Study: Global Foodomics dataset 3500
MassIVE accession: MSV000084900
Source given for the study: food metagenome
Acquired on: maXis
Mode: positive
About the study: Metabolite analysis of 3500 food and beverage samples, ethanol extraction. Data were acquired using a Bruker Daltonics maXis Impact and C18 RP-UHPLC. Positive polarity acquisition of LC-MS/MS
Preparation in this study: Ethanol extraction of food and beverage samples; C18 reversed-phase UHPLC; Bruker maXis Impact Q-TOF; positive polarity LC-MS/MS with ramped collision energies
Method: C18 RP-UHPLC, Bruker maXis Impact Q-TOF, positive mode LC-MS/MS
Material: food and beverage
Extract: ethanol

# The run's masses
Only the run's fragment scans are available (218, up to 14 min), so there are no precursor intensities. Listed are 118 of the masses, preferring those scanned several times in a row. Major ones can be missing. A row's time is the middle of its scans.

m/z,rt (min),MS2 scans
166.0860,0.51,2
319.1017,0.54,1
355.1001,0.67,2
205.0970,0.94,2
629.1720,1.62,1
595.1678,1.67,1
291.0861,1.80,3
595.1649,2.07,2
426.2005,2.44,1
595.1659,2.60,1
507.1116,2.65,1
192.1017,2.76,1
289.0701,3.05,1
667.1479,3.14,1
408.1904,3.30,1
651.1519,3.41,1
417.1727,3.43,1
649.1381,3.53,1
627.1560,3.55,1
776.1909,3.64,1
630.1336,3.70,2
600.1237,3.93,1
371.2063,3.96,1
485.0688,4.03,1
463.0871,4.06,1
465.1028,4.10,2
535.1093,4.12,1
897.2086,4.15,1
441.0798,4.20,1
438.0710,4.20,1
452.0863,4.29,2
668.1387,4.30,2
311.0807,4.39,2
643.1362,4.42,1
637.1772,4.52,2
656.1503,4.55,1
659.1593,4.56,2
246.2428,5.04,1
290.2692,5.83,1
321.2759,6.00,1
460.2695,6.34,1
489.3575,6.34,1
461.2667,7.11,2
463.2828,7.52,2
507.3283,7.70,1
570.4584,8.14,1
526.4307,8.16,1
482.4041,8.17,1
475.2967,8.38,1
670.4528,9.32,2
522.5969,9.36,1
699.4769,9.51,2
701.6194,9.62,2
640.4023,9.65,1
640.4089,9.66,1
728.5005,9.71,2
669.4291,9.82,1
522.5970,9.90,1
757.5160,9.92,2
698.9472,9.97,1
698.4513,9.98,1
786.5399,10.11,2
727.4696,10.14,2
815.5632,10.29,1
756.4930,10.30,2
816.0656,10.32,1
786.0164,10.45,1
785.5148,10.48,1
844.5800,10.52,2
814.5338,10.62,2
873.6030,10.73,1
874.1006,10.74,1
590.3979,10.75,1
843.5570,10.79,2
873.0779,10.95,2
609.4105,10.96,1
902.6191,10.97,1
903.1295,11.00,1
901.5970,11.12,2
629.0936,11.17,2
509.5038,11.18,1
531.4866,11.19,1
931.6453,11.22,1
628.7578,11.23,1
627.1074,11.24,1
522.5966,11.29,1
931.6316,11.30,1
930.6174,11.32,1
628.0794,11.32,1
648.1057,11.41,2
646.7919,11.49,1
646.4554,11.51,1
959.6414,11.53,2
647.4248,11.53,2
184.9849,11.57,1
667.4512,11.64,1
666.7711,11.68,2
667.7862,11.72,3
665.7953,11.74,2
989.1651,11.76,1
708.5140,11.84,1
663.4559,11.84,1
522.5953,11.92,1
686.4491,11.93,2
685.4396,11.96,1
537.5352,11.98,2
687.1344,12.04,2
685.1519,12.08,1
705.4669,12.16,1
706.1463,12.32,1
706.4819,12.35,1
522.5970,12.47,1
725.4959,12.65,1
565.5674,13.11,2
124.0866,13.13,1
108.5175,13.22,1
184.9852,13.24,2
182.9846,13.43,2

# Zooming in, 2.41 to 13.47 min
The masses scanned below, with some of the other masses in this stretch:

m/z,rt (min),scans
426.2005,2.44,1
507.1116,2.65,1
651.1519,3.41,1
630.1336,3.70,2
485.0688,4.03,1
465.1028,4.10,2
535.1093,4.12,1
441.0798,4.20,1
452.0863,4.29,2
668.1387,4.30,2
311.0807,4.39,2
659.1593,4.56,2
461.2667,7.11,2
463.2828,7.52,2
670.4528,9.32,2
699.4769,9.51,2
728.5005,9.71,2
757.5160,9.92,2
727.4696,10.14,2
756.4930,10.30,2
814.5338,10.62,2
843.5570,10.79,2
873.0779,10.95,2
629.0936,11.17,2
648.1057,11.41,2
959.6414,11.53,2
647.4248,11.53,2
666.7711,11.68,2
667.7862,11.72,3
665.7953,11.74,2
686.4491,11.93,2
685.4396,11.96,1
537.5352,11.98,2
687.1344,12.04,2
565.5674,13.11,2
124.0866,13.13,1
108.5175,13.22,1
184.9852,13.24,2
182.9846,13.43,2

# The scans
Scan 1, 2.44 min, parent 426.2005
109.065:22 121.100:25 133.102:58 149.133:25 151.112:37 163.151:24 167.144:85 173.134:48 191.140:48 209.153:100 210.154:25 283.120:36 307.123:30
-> Low-mass fragments fit 151.112 C10H15O+, 109.065 C7H9O+.

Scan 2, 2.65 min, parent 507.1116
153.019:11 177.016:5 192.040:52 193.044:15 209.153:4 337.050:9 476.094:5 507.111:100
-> [M+Na]+ of C21H24O13; a weak lead is COc1cc(O)cc(OC)c1OC1OC(COC(=O)c2cc(O)c(O)c(O)c2)C(O)C(O)C1O or something close to it. Likely class: Organooxygen compounds.
Peak assignments: 177.016 C7H6NaO4+; 192.040 C8H9NaO4+•; 209.153 C13H21O2+; 507.111 C21H24NaO13+ precursor

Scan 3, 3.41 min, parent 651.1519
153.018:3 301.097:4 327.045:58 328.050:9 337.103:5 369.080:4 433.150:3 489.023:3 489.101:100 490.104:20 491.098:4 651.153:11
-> Best ion formula, uncertain: C27H32NaO17+.
Peak assignments: 327.045 C15H12NaO7+; 337.103 C18H18NaO5+; 651.153 C27H32NaO17+ precursor

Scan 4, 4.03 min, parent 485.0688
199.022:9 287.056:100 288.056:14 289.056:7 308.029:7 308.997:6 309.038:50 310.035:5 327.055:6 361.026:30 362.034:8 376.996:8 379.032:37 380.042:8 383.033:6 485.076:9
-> Ion C21H18NaO12+, likely [M+Na]+ of C21H18O12; structure open.
Chance of each structure for C21H18O12 [M+Na]+: Scutellarein-7-glucuronide, O=C(O)C1OC(Oc2cc3oc(-c4ccc(O)cc4)cc(=O)c3c(O)c2O)C(O)C(O)C1O 0.26; Luteolin 7-glucuronide, O=C(O)C1OC(Oc2cc(O)c3c(=O)cc(-c4ccc(O)c(O)c4)oc3c2)C(O)C(O)C1O 0.06; Kaempferol 3-glucuronide, O=C(O)C1OC(Oc2c(-c3ccc(O)cc3)oc3cc(O)cc(O)c3c2=O)C(O)C(O)C1O 0.06; none of these 0.62
Peak assignments: 199.022 C6H8NaO6+; 287.056 C15H11O6+; 289.056 C11H13O9+

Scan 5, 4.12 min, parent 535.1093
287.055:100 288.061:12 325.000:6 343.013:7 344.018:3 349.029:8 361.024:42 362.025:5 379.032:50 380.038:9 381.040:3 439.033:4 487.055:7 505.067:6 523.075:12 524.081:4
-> [M+H]+ of C24H22O14; probably Luteolin 7-O-(6''-malonylglucoside), O=C(O)CC(=O)OCC1OC(Oc2cc(O)c3c(=O)cc(-c4ccc(O)c(O)c4)oc3c2)C(O)C(O)C1O or a near isomer.

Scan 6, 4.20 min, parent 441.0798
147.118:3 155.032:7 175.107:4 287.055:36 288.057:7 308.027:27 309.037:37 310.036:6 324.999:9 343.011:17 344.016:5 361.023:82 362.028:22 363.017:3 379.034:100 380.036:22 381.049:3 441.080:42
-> Ion C20H18NaO10+, likely [M+Na]+ of C20H18O10; structure open. Some main peaks are unassigned, so the spectrum may be mixed.

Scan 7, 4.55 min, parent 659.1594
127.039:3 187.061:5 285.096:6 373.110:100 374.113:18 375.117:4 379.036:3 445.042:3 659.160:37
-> [M+Na]+ of C29H32O16; a weak lead is CC(=O)OC1C(O)C(CO)OC(Oc2c(-c3ccc(O)cc3)oc3cc(O)cc(O)c3c2=O)C1OC1OC(C)C(O)C(O)C1O or something close to it. Likely class: Flavonoids.

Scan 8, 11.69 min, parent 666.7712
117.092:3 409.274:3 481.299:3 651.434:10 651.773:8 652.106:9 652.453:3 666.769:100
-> Likely inorganic or metal-containing ion. This scan alone may not settle the call.

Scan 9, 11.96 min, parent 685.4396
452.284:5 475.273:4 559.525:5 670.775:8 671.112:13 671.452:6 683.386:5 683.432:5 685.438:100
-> Best ion formula, uncertain: C42H63NaO4P+. This ion alone may not settle the call.

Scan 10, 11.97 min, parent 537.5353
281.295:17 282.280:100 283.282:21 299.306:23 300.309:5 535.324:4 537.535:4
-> [M+H]+ of C34H68N2O2; a weak lead is N-[2-(hexadecanoylamino)ethyl]hexadecanamide, CCCCCCCCCCCCCCCC(=O)NCCNC(=O)CCCCCCCCCCCCCCC or something close to it.
Peak assignments: 281.295 C18H37N2+; 282.280 C18H36NO+; 299.306 C18H39N2O+; 537.535 C34H69N2O2+ precursor

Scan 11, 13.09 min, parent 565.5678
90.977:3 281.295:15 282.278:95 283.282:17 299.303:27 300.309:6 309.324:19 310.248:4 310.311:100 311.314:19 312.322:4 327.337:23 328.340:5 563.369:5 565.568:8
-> [M+H]+ of C36H72N2O2; probably N-[2-(hexadecanoylamino)ethyl]octadecanamide, CCCCCCCCCCCCCCCCCC(=O)NCCNC(=O)CCCCCCCCCCCCCCC or a near isomer. This scan alone may not settle the call.
Peak assignments: 281.295 C18H37N2+; 282.278 C18H36NO+; 310.311 C20H40NO+; 327.337 C20H43N2O+; 565.568 C36H73N2O2+ precursor

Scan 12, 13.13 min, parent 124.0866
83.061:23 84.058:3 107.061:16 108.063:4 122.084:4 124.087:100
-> Composition C6H10N3+; not identified further. This scan alone may not settle the call.

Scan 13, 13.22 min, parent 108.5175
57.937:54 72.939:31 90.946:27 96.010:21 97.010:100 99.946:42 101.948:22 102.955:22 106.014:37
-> Likely inorganic or metal-containing ion. This scan alone may not settle the call.

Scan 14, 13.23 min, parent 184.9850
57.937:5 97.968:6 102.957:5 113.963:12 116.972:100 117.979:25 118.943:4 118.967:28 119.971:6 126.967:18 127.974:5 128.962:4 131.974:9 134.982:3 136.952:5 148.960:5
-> Likely inorganic or metal-containing ion.

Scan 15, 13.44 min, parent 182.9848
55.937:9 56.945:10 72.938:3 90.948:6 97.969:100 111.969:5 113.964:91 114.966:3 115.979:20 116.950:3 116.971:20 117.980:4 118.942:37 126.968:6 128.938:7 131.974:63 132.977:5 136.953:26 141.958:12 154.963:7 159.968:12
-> Likely inorganic or metal-containing ion.

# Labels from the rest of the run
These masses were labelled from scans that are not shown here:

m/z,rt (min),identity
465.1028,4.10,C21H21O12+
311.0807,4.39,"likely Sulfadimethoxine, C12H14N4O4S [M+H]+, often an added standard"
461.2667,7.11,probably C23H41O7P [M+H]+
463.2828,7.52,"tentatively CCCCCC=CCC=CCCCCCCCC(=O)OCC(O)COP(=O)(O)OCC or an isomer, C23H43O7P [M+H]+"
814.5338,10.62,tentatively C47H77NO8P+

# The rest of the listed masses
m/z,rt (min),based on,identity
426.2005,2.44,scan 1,unknown
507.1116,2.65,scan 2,"tentatively COc1cc(O)cc(OC)c1OC1OC(COC(=O)c2cc(O)c(O)c(O)c2)C(O)C(O)C1O or an isomer, C21H24O13 [M+Na]+"
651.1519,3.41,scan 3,tentatively C27H32NaO17+
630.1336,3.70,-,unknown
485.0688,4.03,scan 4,probably C21H18O12 [M+Na]+
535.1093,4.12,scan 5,"likely Luteolin 7-O-(6''-malonylglucoside) or an isomer, C24H22O14 [M+H]+"
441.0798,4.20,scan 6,probably C20H18O10 [M+Na]+ (the spectrum may be mixed)
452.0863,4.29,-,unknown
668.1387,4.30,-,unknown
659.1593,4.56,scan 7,"tentatively CC(=O)OC1C(O)C(CO)OC(Oc2c(-c3ccc(O)cc3)oc3cc(O)cc(O)c3c2=O)C1OC1OC(C)C(O)C(O)C1O or an isomer, C29H32O16 [M+Na]+"
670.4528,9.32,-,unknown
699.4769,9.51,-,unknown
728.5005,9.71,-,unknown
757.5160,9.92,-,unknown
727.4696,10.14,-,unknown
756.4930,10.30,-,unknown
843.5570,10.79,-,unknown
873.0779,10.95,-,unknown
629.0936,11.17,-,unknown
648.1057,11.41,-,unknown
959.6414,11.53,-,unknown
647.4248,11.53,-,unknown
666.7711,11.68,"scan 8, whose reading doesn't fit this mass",unknown
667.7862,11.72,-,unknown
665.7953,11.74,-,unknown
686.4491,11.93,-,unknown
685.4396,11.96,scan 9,tentatively C42H63NaO4P+
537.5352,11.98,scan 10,"tentatively N-[2-(hexadecanoylamino)ethyl]hexadecanamide or an isomer, C34H68N2O2 [M+H]+, usually a lab contaminant"
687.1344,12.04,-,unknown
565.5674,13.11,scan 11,"likely N-[2-(hexadecanoylamino)ethyl]octadecanamide or an isomer, C36H72N2O2 [M+H]+, usually a lab contaminant"
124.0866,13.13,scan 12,probably C6H10N3+
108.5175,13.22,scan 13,probably an inorganic or metal-containing ion
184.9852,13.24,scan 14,probably an inorganic or metal-containing ion
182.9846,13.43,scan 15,probably an inorganic or metal-containing ion